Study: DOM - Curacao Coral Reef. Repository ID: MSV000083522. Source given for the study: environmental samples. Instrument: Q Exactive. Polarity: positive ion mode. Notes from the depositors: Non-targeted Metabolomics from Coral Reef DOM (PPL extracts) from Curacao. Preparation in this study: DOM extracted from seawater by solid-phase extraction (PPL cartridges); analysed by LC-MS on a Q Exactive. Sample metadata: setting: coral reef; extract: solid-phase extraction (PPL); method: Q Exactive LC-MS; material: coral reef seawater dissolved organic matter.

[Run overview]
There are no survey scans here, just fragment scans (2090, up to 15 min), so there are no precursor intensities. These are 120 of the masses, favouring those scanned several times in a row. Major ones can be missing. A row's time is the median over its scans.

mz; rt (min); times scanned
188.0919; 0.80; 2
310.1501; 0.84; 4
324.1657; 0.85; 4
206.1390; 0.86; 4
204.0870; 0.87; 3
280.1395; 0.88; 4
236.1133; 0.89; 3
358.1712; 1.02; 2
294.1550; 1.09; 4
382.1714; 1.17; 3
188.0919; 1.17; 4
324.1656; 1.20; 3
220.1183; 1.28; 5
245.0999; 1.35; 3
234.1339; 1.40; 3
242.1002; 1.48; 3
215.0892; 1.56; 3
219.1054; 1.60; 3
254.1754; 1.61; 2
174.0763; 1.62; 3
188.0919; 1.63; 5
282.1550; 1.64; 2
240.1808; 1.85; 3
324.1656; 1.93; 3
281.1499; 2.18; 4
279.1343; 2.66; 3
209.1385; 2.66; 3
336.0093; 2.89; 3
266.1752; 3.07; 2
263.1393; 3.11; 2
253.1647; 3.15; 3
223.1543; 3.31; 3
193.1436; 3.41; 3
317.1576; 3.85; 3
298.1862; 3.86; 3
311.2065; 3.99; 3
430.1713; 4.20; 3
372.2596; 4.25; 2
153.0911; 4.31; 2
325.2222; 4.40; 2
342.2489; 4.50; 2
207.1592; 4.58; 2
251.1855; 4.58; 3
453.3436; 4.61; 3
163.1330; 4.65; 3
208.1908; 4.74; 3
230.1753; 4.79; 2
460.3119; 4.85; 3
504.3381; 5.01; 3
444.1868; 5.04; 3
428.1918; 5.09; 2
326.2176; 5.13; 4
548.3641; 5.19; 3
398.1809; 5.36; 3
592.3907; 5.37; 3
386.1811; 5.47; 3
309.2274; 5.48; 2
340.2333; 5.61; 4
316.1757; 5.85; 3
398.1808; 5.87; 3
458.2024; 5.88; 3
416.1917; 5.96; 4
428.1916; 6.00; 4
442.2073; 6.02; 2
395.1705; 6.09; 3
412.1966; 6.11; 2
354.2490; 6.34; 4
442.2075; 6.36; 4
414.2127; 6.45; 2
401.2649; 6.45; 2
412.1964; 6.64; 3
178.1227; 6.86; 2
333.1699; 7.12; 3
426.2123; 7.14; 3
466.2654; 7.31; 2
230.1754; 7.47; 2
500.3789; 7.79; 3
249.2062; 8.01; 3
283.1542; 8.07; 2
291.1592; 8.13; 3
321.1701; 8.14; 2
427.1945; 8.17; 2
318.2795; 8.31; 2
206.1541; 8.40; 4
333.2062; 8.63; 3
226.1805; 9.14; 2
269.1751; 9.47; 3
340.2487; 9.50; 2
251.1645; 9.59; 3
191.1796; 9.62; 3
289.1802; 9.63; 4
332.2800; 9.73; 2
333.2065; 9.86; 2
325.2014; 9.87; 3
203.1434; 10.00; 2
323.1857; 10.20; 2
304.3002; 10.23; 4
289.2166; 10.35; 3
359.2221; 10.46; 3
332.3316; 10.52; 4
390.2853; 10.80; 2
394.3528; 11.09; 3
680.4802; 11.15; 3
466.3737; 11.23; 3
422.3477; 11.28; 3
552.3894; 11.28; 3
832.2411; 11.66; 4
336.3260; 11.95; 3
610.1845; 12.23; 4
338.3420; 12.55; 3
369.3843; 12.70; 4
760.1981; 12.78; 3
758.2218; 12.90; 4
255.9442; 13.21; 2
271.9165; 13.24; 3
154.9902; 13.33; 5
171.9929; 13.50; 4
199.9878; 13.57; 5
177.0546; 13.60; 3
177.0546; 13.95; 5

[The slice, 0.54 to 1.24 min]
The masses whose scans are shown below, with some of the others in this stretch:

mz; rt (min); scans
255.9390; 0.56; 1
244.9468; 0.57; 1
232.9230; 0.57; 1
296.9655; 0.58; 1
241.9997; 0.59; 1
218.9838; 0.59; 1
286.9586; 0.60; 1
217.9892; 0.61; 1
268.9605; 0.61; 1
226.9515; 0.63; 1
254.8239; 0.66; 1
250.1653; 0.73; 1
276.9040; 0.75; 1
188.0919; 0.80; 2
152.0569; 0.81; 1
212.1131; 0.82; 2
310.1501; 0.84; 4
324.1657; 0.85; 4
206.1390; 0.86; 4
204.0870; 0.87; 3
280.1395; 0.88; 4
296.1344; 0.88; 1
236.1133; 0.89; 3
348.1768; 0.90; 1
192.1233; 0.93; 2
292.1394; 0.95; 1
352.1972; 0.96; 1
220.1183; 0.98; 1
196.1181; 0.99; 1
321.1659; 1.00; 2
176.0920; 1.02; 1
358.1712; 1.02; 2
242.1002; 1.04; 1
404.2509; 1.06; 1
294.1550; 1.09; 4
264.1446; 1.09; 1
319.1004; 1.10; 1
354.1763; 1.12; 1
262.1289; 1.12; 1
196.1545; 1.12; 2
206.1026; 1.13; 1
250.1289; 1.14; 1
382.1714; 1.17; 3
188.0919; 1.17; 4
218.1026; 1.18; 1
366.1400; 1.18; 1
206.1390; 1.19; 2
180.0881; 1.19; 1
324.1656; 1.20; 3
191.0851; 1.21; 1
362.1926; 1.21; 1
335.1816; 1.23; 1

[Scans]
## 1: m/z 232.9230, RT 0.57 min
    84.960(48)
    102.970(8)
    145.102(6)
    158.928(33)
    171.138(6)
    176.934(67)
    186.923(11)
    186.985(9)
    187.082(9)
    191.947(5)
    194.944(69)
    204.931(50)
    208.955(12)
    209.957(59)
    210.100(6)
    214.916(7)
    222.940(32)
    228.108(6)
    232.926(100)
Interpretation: Reads as inorganic or metal-containing ion.

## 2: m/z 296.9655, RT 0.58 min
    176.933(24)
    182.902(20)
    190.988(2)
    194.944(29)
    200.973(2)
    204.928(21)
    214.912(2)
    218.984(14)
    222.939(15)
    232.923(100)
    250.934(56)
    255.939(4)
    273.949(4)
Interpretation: Reads as inorganic or metal-containing ion.

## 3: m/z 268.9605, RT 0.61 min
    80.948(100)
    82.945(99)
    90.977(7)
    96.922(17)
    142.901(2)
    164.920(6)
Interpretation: Reads as inorganic or metal-containing ion.

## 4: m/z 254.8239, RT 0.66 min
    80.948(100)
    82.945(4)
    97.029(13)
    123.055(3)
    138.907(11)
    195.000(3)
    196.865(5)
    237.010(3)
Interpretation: Probably not a sample metabolite as such: salt cluster ion, Cl4Na5+.

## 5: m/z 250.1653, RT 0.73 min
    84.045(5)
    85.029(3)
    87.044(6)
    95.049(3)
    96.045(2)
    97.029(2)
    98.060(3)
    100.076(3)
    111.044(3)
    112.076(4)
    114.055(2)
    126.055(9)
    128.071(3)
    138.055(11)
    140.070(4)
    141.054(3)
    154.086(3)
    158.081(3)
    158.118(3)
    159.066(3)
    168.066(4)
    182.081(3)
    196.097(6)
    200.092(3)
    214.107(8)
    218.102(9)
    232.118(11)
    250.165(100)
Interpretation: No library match. No confident formula. Low-mass fragments fit 158.118 C8H16NO2+, 100.076 C5H10NO+, 87.044 C4H7O2+.

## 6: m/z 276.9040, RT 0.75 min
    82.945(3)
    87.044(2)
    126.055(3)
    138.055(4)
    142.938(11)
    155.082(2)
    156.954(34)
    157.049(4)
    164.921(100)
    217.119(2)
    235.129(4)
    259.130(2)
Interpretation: Reads as inorganic or metal-containing ion.

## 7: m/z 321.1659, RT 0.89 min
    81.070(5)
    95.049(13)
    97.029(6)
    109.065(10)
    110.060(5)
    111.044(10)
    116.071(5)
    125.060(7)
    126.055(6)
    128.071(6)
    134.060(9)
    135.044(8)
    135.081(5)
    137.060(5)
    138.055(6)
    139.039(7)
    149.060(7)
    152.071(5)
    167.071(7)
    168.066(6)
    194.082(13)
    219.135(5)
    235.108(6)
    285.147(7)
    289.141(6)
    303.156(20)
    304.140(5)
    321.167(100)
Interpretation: Likely formula C13H24N2O7 ([M+H]+, ion C13H25N2O7+). This scan alone may not settle the call.

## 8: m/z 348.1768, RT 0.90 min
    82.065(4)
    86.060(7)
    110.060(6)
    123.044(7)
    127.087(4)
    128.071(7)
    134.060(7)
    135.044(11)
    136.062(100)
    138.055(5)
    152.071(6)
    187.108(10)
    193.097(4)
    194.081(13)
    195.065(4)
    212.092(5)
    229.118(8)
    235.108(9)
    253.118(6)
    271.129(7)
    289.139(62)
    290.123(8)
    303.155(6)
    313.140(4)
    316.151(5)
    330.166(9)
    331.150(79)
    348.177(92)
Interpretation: Tentative composition C14H26N3O7+.

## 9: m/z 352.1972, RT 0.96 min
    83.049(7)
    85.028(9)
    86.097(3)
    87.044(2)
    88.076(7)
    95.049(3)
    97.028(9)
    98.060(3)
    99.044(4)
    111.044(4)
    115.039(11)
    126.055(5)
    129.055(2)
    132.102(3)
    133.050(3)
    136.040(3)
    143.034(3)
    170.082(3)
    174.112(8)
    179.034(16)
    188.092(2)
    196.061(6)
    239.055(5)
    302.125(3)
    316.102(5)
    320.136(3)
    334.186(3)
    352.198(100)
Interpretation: Tentative composition C15H30NO8+.

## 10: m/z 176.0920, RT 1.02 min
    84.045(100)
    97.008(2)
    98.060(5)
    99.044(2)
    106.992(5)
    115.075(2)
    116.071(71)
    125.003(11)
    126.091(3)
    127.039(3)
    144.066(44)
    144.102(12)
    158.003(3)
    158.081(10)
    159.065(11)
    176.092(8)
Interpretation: [M+H]+ of C7H13NO4; best candidate, uncertain: dimethyl 2-aminopentanedioate, COC(=O)CCC(N)C(=O)OC. Class: Carboxylic acids and derivatives.
Candidates for C7H13NO4 [M+H]+, with the chance of each: dimethyl 2-aminopentanedioate, COC(=O)CCC(N)C(=O)OC, p=0.69; not listed, p=0.31

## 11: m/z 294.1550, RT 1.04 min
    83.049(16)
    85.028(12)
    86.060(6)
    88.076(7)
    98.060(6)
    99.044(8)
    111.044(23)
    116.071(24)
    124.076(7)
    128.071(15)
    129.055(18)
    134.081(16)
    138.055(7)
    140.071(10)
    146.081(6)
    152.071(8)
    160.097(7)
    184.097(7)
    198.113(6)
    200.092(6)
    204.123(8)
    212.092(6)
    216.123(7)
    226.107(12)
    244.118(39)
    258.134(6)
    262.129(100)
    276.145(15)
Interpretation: Likely formula C12H23NO7 ([M+H]+, ion C12H24NO7+).

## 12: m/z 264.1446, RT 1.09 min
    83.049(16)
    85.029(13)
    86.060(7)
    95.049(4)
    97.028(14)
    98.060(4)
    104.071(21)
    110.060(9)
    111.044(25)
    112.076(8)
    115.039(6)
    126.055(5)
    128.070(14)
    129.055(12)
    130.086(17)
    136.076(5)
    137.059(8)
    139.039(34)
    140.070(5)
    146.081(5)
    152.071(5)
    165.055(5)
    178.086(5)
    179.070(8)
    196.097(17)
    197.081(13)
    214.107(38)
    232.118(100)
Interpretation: The ion is C11H22NO6+.

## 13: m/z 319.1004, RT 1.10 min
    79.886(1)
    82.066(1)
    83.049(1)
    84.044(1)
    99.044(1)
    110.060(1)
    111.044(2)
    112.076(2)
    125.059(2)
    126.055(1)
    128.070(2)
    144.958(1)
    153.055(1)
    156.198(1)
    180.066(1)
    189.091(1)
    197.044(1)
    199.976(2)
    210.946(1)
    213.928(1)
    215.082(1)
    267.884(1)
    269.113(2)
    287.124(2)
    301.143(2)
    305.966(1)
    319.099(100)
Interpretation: Tentative composition C11H20NaO9+. Another ion of the same compound would help confirm this.

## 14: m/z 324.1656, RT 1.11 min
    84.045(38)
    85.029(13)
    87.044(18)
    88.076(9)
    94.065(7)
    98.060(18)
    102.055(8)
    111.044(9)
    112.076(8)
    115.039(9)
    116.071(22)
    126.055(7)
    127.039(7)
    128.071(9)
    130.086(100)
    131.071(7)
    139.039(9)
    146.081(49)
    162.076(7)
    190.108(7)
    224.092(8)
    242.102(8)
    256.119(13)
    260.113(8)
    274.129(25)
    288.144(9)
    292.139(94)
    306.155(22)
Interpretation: The ion is C13H26NO8+.

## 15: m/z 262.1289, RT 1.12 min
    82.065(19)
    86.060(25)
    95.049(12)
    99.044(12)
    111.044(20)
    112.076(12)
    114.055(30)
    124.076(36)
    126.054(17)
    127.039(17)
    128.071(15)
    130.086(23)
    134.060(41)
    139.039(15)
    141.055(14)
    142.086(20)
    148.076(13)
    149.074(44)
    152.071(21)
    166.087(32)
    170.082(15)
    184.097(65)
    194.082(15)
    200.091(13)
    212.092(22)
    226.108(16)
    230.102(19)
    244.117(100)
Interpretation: The ion is C11H20NO6+.

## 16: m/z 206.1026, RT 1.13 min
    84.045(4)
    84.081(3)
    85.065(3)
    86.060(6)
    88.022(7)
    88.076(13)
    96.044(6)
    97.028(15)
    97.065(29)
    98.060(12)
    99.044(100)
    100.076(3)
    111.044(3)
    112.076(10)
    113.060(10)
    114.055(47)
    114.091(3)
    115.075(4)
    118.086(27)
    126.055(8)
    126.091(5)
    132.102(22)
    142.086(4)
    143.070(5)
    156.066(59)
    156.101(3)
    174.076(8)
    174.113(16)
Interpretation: The ion is C8H16NO5+.

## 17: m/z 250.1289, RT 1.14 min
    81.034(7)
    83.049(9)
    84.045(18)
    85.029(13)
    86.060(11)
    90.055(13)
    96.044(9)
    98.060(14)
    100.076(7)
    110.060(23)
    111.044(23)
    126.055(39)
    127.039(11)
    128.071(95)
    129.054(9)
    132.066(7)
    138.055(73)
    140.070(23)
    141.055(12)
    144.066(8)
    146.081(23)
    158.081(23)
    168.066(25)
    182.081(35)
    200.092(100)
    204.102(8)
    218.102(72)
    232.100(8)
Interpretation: Likely formula C10H19NO6 ([M+H]+, ion C10H20NO6+).

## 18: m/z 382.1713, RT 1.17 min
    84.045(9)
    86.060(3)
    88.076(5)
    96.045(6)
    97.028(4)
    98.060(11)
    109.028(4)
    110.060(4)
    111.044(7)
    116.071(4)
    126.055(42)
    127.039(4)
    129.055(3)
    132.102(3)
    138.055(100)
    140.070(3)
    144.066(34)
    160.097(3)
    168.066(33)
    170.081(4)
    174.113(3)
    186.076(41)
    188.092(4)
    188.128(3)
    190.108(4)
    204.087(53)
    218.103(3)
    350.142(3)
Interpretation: Likely formula C15H27NO10 ([M+H]+, ion C15H28NO10+).

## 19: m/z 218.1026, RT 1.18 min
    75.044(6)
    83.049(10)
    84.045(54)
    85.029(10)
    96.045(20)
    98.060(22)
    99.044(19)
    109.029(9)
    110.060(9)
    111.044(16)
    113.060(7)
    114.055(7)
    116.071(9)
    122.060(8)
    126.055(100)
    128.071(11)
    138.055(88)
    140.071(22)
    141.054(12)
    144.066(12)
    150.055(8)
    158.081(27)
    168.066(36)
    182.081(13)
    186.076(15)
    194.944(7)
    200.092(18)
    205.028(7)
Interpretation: The ion is C9H16NO5+.

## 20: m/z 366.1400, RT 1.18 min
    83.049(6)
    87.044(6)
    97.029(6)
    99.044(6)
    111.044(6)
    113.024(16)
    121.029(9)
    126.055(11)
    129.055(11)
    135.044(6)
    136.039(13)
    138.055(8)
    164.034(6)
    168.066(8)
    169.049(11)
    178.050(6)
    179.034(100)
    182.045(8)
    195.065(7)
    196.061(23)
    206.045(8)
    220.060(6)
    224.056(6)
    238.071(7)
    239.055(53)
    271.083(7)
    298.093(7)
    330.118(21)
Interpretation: Likely formula C14H23NO10 ([M+H]+, ion C14H24NO10+).

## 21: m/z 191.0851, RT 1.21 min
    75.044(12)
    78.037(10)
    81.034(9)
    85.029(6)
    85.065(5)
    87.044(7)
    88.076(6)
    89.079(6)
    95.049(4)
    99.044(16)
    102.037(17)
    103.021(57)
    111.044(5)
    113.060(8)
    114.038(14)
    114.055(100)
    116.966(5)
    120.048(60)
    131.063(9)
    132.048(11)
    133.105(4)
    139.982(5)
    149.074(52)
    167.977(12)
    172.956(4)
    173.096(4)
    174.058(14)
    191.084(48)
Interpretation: Likely formula C7H14N2O2S ([M+H]+, ion C7H15N2O2S+). Class: Carboxylic acids and derivatives.
Candidates for C7H14N2O2S [M+H]+, with the chance of each: S-[2-(3-aminopropanoylamino)ethyl] ethanethioate, CC(=O)SCCNC(=O)CCN, p=0.38; CC(=O)NCCC(=O)SCCN (in silico), p=0.04; not listed, p=0.58

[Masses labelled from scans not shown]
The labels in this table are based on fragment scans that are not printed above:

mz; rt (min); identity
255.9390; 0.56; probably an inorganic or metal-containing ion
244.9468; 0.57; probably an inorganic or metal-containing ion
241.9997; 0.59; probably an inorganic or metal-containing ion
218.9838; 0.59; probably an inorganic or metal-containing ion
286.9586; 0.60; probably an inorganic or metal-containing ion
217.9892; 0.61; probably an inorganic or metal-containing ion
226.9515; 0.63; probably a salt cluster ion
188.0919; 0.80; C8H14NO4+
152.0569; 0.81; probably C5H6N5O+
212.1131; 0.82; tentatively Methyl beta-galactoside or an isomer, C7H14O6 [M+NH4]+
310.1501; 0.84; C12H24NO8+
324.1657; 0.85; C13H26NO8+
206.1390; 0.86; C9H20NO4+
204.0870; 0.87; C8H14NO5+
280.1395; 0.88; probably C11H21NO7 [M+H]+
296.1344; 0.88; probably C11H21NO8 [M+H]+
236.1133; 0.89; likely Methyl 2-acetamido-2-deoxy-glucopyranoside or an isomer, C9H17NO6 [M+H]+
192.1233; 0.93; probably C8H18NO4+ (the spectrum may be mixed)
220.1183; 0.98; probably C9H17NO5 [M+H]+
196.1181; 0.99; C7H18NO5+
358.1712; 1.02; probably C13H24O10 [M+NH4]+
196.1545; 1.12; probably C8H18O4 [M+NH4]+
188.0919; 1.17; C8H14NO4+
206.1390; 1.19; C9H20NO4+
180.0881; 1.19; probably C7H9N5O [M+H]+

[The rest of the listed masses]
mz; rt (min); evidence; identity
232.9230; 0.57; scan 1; probably an inorganic or metal-containing ion
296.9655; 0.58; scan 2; probably an inorganic or metal-containing ion
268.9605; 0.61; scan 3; probably an inorganic or metal-containing ion
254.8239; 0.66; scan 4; probably a salt cluster ion
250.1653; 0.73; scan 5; unknown
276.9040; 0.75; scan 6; probably an inorganic or metal-containing ion
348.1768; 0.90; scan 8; tentatively C14H26N3O7+
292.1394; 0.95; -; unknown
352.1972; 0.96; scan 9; tentatively C15H30NO8+
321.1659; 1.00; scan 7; probably C13H24N2O7 [M+H]+
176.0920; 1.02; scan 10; tentatively dimethyl 2-aminopentanedioate, C7H13NO4 [M+H]+
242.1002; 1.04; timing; probably [M+Na]+ of the molecule that gives 220.1183 (C9H17NO5)
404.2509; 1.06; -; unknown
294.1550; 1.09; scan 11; probably C12H23NO7 [M+H]+
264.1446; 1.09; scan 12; C11H22NO6+
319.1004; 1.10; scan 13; tentatively C11H20NaO9+
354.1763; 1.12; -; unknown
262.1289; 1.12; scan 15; C11H20NO6+
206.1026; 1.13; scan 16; C8H16NO5+
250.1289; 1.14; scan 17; probably C10H19NO6 [M+H]+
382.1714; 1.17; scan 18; probably C15H27NO10 [M+H]+
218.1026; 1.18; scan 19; C9H16NO5+
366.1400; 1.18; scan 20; probably C14H23NO10 [M+H]+
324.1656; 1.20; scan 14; C13H26NO8+
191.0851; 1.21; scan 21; probably C7H14N2O2S [M+H]+
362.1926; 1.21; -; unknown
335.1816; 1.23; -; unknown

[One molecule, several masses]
- At 0.98 min, 2 masses probably come from one molecule, C9H17NO5: 220.1183 [M+H]+ and 242.1002 [M+Na]+.